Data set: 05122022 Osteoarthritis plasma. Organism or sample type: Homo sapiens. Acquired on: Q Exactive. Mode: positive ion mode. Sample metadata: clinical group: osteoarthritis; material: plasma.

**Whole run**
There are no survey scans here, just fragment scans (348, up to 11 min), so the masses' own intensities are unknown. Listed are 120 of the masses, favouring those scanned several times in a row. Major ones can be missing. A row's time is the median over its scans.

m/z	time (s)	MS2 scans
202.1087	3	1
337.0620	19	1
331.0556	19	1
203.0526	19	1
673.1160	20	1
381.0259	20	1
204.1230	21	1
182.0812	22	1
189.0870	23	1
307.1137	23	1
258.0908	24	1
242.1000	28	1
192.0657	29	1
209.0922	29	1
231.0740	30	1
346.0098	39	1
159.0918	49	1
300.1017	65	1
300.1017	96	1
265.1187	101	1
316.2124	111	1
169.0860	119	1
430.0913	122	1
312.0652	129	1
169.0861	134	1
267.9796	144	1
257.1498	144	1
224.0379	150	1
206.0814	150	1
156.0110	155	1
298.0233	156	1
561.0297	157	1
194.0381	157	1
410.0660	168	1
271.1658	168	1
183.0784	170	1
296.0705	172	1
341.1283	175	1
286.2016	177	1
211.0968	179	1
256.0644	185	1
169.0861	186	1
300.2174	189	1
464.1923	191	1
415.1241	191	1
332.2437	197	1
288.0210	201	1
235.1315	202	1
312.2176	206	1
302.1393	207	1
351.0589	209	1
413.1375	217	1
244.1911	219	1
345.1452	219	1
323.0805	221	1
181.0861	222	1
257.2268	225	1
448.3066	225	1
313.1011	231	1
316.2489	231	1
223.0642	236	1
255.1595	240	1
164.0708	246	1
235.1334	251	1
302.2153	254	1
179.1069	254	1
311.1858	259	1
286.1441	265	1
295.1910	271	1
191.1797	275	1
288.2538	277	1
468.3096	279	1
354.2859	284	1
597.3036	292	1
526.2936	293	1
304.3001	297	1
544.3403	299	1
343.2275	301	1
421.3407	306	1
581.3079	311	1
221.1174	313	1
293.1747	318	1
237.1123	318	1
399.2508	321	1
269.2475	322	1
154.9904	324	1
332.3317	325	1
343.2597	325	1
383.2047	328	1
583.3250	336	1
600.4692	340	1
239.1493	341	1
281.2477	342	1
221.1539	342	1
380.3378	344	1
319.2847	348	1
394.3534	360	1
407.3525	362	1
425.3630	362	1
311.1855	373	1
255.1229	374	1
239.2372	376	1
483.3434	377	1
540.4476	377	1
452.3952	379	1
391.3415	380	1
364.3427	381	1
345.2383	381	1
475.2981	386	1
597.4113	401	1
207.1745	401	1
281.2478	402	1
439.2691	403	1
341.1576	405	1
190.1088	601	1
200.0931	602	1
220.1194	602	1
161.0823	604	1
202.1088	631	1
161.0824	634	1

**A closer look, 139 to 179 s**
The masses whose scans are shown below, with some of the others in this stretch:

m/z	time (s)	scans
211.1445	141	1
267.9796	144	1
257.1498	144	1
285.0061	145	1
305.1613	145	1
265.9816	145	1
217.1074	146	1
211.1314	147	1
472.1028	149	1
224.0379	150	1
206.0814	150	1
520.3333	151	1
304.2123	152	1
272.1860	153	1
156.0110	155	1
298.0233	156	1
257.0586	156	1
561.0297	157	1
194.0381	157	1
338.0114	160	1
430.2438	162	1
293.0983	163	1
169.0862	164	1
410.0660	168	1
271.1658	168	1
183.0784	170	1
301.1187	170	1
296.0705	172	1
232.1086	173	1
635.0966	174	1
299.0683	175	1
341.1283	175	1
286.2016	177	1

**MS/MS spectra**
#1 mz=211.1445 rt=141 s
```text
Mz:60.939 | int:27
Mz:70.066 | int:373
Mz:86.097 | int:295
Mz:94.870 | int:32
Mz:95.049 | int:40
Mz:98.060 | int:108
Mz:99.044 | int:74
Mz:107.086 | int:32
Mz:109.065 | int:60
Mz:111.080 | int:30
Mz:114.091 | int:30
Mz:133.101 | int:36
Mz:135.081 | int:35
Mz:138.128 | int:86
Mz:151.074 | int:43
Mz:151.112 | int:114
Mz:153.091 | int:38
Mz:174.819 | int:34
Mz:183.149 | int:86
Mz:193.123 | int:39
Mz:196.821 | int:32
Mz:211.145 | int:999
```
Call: [M+H]+ of C11H18N2O2. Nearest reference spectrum Cyclo(proline-leucine), CC(C)CC1N=C(O)C2CCCN2C1=O; the fit is partial, so an isomer is as likely. Belongs to Organic acids and derivatives > Carboxylic acids and derivatives.
Peak formulas, by exact mass: m/z 70.066 C4H8N+; m/z 86.097 C5H12N+; m/z 98.060 C5H8NO+; m/z 114.091 C6H12NO+; m/z 138.128 C9H16N+; m/z 183.149 C10H19N2O+; m/z 211.145 C11H19N2O2+ (precursor)

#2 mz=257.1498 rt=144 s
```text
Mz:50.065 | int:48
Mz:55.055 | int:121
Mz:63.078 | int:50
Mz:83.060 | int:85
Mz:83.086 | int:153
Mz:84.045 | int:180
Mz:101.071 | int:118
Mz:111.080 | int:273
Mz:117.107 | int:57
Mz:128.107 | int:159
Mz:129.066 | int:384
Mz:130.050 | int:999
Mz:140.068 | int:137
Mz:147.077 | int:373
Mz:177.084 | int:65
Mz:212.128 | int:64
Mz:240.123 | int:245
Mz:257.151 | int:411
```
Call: Ion C12H21N2O4+, likely [M+H]+ of C12H20N2O4; structure open. Confidence 0.74. Class: Carboxylic acids and derivatives.
Candidates for C12H20N2O4 [M+H]+, with the chance of each: N(2)-[(2E)-3-methylhex-2-enoyl]-glutamine, CCCC(C)=CC(=O)NC(CCC(N)=O)C(=O)O, p=0.17; 5-amino-2-(hept-2-enoylamino)-5-oxopentanoic acid, CCCCC=CC(=O)NC(CCC(N)=O)C(=O)O (in silico), p=0.06; none of these, p=0.77
Peak formulas, by exact mass: m/z 55.055 C4H7+; m/z 83.060 C4H7N2+; m/z 83.086 C6H11+; m/z 84.045 C4H6NO+; m/z 101.071 C4H9N2O+; m/z 111.080 C7H11O+; m/z 128.107 C7H14NO+; m/z 129.066 C5H9N2O2+; m/z 130.050 C5H8NO3+; m/z 147.077 C5H11N2O3+; m/z 212.128 C11H18NO3+; m/z 240.123 C12H18NO4+; m/z 257.151 C12H21N2O4+ (precursor)

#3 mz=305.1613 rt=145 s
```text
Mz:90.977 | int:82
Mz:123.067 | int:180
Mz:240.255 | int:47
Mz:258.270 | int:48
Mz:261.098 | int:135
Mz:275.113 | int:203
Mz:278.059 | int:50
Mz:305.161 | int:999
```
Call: Ion C15H21N4O3+, likely [M+H]+ of C15H20N4O3; structure open. Confidence 0.72.
Candidates for C15H20N4O3 [M+H]+, with the chance of each: CCOc1c(OC)cc(Cc2cnc(N)nc2N)cc1OC, p=0.38; CCOc1cc(Cc2cnc(N)nc2N)cc(OC)c1OC, p=0.09; none of these, p=0.53
Peak formulas, by exact mass: m/z 123.067 C5H7N4+; m/z 261.098 C12H13N4O3+; m/z 275.113 C13H15N4O3+; m/z 305.161 C15H21N4O3+ (precursor)

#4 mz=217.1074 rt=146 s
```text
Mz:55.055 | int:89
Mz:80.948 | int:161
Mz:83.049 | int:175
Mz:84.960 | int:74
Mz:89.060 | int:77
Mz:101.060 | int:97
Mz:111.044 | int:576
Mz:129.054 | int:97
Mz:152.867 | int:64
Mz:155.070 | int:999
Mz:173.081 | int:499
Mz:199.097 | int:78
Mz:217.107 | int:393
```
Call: Ion C10H17O5+, likely [M+H]+ of C10H16O5; structure open. Confidence 0.80.
Peak formulas, by exact mass: m/z 55.055 C4H7+; m/z 83.049 C5H7O+; m/z 89.060 C4H9O2+; m/z 101.060 C5H9O2+; m/z 111.044 C6H7O2+; m/z 129.054 C6H9O3+; m/z 155.070 C8H11O3+; m/z 173.081 C8H13O4+; m/z 199.097 C10H15O4+; m/z 217.107 C10H17O5+ (precursor)

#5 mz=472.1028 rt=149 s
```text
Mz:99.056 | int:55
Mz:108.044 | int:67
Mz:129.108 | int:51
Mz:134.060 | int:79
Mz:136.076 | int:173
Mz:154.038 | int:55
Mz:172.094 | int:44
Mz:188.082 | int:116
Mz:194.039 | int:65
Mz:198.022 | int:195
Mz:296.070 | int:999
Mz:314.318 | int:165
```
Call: Ion C18H22N3O10S+, likely [M+H]+ of C18H21N3O10S; structure open. Confidence 0.90.
Candidates for C18H21N3O10S [M+H]+, with the chance of each: CC(=O)Nc1ccc(S(=O)(=O)N(c2cc(C)on2)C2OC(C(=O)O)C(O)C(O)C2O)cc1 (in silico), p=0.18; CC(=O)Nc1ccc(S(=O)(=O)Nc2cc(CC3OC(C(=O)O)C(O)C(O)C3O)on2)cc1 (in silico), p=0.03; none of these, p=0.79
Peak formulas, by exact mass: m/z 99.056 C4H7N2O+; m/z 108.044 C6H6NO+; m/z 134.060 C8H8NO+; m/z 136.076 C8H10NO+; m/z 188.082 C10H10N3O+; m/z 194.039 C8H8N3OS+; m/z 198.022 C8H8NO3S+; m/z 296.070 C12H14N3O4S+

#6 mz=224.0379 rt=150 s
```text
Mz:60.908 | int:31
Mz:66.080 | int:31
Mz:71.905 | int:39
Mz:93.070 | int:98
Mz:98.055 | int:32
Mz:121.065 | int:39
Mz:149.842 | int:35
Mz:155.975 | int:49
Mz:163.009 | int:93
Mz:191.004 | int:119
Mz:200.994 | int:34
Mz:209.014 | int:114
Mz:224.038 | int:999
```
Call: Ion C10H10NO3S+, likely [M+H]+ of C10H9NO3S; structure open. Confidence 0.80.
Peak formulas, by exact mass: m/z 93.070 C7H9+; m/z 121.065 C8H9O+; m/z 163.009 C8H5NOS+•; m/z 191.004 C9H5NO2S+•; m/z 209.014 C9H7NO3S+•; m/z 224.038 C10H10NO3S+ (precursor)

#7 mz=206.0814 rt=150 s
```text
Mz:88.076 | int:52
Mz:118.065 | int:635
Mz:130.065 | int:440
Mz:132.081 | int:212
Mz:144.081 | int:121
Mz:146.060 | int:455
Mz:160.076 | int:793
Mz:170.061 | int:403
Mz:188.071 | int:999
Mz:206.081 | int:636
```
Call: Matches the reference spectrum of Indolelactic acid. Formula C11H11NO3, ion [M+H]+, structure O=C(O)C(O)Cc1c[nH]c2ccccc12. Compound class: Organoheterocyclic compounds / Indoles and derivatives.
Peak formulas, by exact mass: m/z 118.065 C8H8N+; m/z 130.065 C9H8N+ indolylmethyl (quinolinium); m/z 132.081 C9H10N+; m/z 144.081 C10H10N+; m/z 146.060 C9H8NO+; m/z 160.076 C10H10NO+; m/z 170.061 C11H8NO+; m/z 188.071 C11H10NO2+; m/z 206.081 C11H12NO3+ (precursor)

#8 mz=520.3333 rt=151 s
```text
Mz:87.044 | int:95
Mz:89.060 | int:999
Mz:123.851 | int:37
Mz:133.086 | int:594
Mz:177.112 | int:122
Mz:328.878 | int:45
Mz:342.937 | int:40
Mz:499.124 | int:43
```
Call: undecaethylene glycol, OCCOCCOCCOCCOCCOCCOCCOCCOCCOCCOCCO; C22H46O12, [M+NH4]+. No standard was run. Confidence 0.95.
Candidates for C22H46O12 [M+NH4]+, with the chance of each: undecaethylene glycol, OCCOCCOCCOCCOCCOCCOCCOCCOCCOCCOCCO, p=0.95; none of these, p=0.05
Peak formulas, by exact mass: m/z 87.044 C4H7O2+; m/z 89.060 C4H9O2+; m/z 133.086 C6H13O3+; m/z 177.112 C8H17O4+

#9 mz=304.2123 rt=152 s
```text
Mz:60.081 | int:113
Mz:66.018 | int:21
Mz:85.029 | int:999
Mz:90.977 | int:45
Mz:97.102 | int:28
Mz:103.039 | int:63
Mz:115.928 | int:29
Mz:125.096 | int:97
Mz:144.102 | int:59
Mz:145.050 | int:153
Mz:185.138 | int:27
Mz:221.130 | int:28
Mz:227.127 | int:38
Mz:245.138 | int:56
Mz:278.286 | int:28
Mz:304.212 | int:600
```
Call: [M+H]+ of CAR 8:0;O, C15H29NO5 (rule-based lipid annotation). Only the carbons, unsaturation and extra oxygens of the chain are known.
Peak formulas, by exact mass: m/z 60.081 C3H10N+; m/z 85.029 C4H5O2+; m/z 103.039 C4H7O3+; m/z 125.096 C8H13O+; m/z 144.102 C7H14NO2+; m/z 145.050 C6H9O4+; m/z 245.138 C12H21O5+; m/z 304.212 C15H30NO5+ (precursor)

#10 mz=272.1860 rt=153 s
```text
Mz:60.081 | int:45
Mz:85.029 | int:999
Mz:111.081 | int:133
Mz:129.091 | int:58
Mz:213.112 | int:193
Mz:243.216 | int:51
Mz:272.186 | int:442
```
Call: acylcarnitine; CAR 7:1; C14H25NO4; [M+H]+.
Peak formulas, by exact mass: m/z 60.081 C3H10N+; m/z 85.029 C4H5O2+; m/z 111.081 C7H11O+; m/z 129.091 C7H13O2+; m/z 213.112 C11H17O4+; m/z 272.186 C14H26NO4+ (precursor)

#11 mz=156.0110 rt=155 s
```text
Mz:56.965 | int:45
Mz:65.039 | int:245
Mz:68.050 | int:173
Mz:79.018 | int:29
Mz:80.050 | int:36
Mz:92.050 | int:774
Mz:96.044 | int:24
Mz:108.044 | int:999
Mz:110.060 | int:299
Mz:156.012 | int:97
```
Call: Ion formula C6H6NO2S+; adduct and structure open. Confidence 1.00. Class: Benzene and substituted derivatives. May be an in-source fragment.
Peak formulas, by exact mass: m/z 65.039 C5H5+; m/z 68.050 C4H6N+; m/z 92.050 C6H6N+; m/z 108.044 C6H6NO+; m/z 156.012 C6H6NO2S+ (precursor)

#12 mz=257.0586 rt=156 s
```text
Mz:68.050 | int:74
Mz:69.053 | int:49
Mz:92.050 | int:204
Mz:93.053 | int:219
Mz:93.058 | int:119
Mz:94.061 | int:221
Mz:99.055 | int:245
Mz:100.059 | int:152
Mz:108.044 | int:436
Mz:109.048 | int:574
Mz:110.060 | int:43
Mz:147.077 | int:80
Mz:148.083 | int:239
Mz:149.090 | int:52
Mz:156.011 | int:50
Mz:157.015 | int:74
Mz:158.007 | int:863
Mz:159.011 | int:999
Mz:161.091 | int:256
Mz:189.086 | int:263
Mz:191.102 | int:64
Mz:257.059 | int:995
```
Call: Low-mass fragments fit 108.044 C6H6NO+, 99.055 C4H7N2O+, 92.050 C6H6N+, 68.050 C4H6N+.

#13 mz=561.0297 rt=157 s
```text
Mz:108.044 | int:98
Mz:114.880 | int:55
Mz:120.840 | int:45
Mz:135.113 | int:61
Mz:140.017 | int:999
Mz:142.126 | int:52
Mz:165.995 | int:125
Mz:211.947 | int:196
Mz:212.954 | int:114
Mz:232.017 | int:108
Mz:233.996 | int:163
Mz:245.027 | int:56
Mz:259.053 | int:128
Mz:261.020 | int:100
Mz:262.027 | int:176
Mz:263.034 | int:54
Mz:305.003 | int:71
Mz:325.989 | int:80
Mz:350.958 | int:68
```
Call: Low-mass fragments fit 135.113 C5H15N2O2+, 108.044 C6H6NO+.

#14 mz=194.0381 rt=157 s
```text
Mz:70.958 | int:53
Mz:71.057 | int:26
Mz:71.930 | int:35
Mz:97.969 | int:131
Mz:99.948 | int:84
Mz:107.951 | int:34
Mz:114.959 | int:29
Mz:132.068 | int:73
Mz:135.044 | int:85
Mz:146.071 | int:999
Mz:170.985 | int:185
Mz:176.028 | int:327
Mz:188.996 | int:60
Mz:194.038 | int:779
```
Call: Losses from the precursor: H2O to 176.028. Formula candidates: C8H8N3OS+ 0.55. Top candidate: [M+H]+ of C8H7N3OS. If C8H8N3OS+: fragment formulas: 176.028 C8H6N3S+, 146.071 C8H8N3+, 97.969 C3NOS+.

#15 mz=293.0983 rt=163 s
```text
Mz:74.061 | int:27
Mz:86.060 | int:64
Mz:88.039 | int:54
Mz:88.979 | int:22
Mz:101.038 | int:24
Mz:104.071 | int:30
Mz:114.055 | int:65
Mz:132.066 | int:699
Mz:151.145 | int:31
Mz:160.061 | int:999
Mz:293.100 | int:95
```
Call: [M+H]+, C10H16N2O8, O=C(O)CN(CCN(CC(=O)O)CC(=O)O)CC(=O)O, EDTA [level 2]. (Organic acids and derivatives > Carboxylic acids and derivatives).
Peak formulas, by exact mass: m/z 74.061 C3H8NO+; m/z 86.060 C4H8NO+; m/z 88.039 C3H6NO2+; m/z 104.071 C4H10NO2+; m/z 114.055 C5H8NO2+; m/z 132.066 C5H10NO3+; m/z 160.061 C6H10NO4+; m/z 293.100 C10H17N2O8+ (precursor)

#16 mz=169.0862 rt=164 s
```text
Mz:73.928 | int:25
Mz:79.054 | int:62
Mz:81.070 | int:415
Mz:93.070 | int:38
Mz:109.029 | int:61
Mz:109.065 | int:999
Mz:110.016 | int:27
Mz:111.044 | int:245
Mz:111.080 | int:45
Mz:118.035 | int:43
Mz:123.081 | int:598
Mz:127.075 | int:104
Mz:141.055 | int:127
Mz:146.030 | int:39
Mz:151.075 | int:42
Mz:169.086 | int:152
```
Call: Ion C9H13O3+, likely [M+H]+ of C9H12O3; structure open. Confidence 0.80.
Candidates for C9H12O3 [M+H]+, with the chance of each: 3-methyl-2-(3-oxobutyl)-2H-furan-5-one, CC(=O)CCC1OC(=O)C=C1C, p=0.24; CC(=O)CCC1=C(C)COC1=O (in silico), p=0.08; 3,5-dimethyl-5-(2-oxopropyl)furan-2-one, CC(=O)CC1(C)C=C(C)C(=O)O1, p=0.05; 2-(3-oxobutyl)cyclopentane-1,3-dione, CC(=O)CCC1C(=O)CCC1=O, p=0.03; none of these, p=0.60
Peak formulas, by exact mass: m/z 79.054 C6H7+; m/z 81.070 C6H9+; m/z 109.029 C6H5O2+; m/z 109.065 C7H9O+; m/z 111.044 C6H7O2+; m/z 111.080 C7H11O+; m/z 123.081 C8H11O+; m/z 127.075 C7H11O2+; m/z 141.055 C7H9O3+; m/z 151.075 C9H11O2+; m/z 169.086 C9H13O3+ (precursor)

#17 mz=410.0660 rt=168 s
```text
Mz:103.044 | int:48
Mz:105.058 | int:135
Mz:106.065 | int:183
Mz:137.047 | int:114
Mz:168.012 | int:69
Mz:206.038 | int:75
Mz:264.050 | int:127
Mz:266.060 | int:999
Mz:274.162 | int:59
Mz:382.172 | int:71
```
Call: Formula candidates: C16H16N3O8S+ 0.90. If C16H16N3O8S+: assigned ions: 266.060 C11H12N3O3S+, 206.038 C9H8N3OS+, 168.012 C7H6NO2S+, 106.065 C7H8N+.

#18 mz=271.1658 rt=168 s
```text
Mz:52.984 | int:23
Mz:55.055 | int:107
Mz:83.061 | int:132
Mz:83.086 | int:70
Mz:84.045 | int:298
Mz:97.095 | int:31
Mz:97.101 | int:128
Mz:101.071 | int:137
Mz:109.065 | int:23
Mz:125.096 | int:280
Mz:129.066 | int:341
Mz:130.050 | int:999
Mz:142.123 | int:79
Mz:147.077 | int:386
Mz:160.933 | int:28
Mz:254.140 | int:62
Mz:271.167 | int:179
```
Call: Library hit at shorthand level: FA 8:1 amide of glutamine | C13H22N2O4 | [M+H]+. (N-acyl amide).
Peak formulas, by exact mass: m/z 55.055 C4H7+; m/z 83.061 C4H7N2+; m/z 83.086 C6H11+; m/z 84.045 C4H6NO+; m/z 97.101 C7H13+; m/z 101.071 C4H9N2O+; m/z 125.096 C8H13O+; m/z 129.066 C5H9N2O2+; m/z 130.050 C5H8NO3+; m/z 142.123 C8H16NO+; m/z 147.077 C5H11N2O3+; m/z 254.140 C13H20NO4+; m/z 271.167 C13H23N2O4+ (precursor)

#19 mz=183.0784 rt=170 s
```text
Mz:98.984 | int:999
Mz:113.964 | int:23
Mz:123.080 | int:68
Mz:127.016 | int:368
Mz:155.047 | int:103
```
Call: Triethyl phosphate, CCOP(=O)(OCC)OCC; C6H15O4P, [M+H]+. No standard was run. Confidence 0.98. Class: Organic phosphoric acids and derivatives.
Candidates for C6H15O4P [M+H]+, with the chance of each: Triethyl phosphate, CCOP(=O)(OCC)OCC, p=0.98; none of these, p=0.02
Peak formulas, by exact mass: m/z 98.984 H4O4P+; m/z 127.016 C2H8O4P+; m/z 155.047 C4H12O4P+

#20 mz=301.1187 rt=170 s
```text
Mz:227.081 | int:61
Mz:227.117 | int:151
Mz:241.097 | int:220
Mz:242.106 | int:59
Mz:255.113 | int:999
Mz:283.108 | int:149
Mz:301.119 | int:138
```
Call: Ion C16H17N2O4+, likely [M+H]+ of C16H16N2O4; structure open. Confidence 0.85.
Candidates for C16H16N2O4 [M+H]+, with the chance of each: C=CC1=C(C)C(=CC2=C(C)C(=CCC(=O)O)C(=O)N2)NC1=O (in silico), p=0.05; C=CC1=C(C)C(=O)NC1=CC1=C(C)C(=CCC(=O)O)C(=O)N1 (in silico), p=0.05; none of these, p=0.90
Peak formulas, by exact mass: m/z 227.081 C13H11N2O2+; m/z 227.117 C14H15N2O+; m/z 241.097 C14H13N2O2+; m/z 255.113 C15H15N2O2+; m/z 283.108 C16H15N2O3+; m/z 301.119 C16H17N2O4+ (precursor)

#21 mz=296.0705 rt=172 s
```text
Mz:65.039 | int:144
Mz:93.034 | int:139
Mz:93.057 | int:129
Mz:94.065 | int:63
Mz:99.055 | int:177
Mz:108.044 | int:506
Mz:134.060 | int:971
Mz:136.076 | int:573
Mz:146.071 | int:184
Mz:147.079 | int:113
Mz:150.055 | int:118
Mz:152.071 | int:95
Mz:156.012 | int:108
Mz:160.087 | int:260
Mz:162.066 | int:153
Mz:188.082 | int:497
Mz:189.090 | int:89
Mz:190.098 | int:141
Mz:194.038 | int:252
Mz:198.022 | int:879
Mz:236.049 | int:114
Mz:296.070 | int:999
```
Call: [M+H]+, C12H13N3O4S, CC(=O)Nc1ccc(S(=O)(=O)Nc2cc(C)on2)cc1, Acetyl-sulfamethoxazole [level 2]. Class: Benzenoids / Benzene and substituted derivatives.
Peak formulas, by exact mass: m/z 65.039 C5H5+; m/z 93.034 C6H5O+; m/z 93.057 C6H7N+•; m/z 94.065 C6H8N+; m/z 99.055 C4H7N2O+; m/z 108.044 C6H6NO+; m/z 134.060 C8H8NO+; m/z 136.076 C8H10NO+; m/z 146.071 C8H8N3+; m/z 147.079 C8H9N3+•; m/z 150.055 C8H8NO2+; m/z 152.071 C8H10NO2+; m/z 156.012 C6H6NO2S+; m/z 160.087 C9H10N3+; m/z 162.066 C8H8N3O+; m/z 188.082 C10H10N3O+; m/z 190.098 C10H12N3O+; m/z 194.038 C8H8N3OS+; m/z 198.022 C8H8NO3S+; m/z 236.049 C10H10N3O2S+; m/z 296.070 C12H14N3O4S+ (precursor)

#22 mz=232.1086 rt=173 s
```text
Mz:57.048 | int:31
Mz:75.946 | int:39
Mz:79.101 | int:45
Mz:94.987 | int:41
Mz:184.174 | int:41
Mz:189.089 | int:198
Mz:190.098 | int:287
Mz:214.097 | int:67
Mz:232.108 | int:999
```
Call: Ion formula C12H14N3O2+; adduct and structure open. Confidence 0.95.
Peak formulas, by exact mass: m/z 189.089 C10H11N3O+•; m/z 190.098 C10H12N3O+; m/z 214.097 C12H12N3O+; m/z 232.108 C12H14N3O2+ (precursor)

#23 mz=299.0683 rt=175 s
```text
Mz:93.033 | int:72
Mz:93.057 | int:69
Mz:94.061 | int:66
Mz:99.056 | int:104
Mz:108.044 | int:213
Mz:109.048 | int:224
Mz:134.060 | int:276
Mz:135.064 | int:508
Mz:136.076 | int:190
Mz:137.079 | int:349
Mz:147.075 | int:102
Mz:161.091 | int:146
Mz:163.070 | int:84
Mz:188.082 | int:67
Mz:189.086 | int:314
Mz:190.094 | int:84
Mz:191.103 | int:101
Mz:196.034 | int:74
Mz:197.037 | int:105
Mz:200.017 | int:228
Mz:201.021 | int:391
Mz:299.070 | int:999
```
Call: Low-mass fragments fit 136.076 C8H10NO+, 108.044 C6H6NO+, 99.056 C4H7N2O+, 93.033 C6H5O+.

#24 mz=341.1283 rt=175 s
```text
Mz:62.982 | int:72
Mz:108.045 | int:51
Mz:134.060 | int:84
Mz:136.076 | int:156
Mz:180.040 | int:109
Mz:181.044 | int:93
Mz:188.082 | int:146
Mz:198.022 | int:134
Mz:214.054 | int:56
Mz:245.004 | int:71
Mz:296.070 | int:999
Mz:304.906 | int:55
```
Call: Losses from the precursor: C2H7N to 296.070. Low-mass fragments fit 136.076 C8H10NO+, 108.045 C6H6NO+. Formula candidates: C14H21N4O4S+ 0.43.

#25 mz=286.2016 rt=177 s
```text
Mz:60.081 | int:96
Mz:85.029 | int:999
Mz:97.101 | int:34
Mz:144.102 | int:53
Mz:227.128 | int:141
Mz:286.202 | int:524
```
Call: Lipid: CAR 8:1 (C15H27NO4, [M+H]+).
Peak formulas, by exact mass: m/z 60.081 C3H10N+; m/z 85.029 C4H5O2+; m/z 144.102 C7H14NO2+; m/z 227.128 C12H19O4+; m/z 286.202 C15H28NO4+ (precursor)

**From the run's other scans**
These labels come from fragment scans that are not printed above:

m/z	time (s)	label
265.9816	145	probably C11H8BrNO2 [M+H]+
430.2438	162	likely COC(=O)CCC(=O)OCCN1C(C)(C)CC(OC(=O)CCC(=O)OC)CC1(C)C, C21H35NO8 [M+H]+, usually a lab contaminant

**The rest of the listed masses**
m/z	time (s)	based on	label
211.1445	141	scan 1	tentatively Cyclo(proline-leucine) or an isomer, C11H18N2O2 [M+H]+
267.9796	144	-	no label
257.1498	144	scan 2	probably C12H20N2O4 [M+H]+
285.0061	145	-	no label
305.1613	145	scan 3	probably C15H20N4O3 [M+H]+
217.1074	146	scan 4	probably C10H16O5 [M+H]+
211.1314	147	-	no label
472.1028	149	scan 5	probably C18H21N3O10S [M+H]+
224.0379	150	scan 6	probably C10H9NO3S [M+H]+
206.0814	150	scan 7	putatively Indolelactic acid, C11H11NO3 [M+H]+
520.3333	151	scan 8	undecaethylene glycol, C22H46O12 [M+NH4]+, usually a lab contaminant
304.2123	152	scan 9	CAR 8:0;O, C15H29NO5 [M+H]+
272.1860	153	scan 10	CAR 7:1, C14H25NO4 [M+H]+
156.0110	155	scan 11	C6H6NO2S+
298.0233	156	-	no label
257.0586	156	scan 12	no label
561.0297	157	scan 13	no label
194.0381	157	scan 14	no label
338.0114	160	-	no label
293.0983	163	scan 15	putatively EDTA, C10H16N2O8 [M+H]+, usually a lab contaminant
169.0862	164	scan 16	probably C9H12O3 [M+H]+
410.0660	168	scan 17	no label
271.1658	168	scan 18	putatively FA 8:1 amide of glutamine, C13H22N2O4 [M+H]+
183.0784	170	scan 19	Triethyl phosphate, C6H15O4P [M+H]+, usually a lab contaminant
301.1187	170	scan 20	probably C16H16N2O4 [M+H]+
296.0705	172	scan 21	putatively Acetyl-sulfamethoxazole, C12H13N3O4S [M+H]+
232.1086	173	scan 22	C12H14N3O2+
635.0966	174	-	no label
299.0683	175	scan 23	no label
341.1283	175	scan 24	no label
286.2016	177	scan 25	CAR 8:1, C15H27NO4 [M+H]+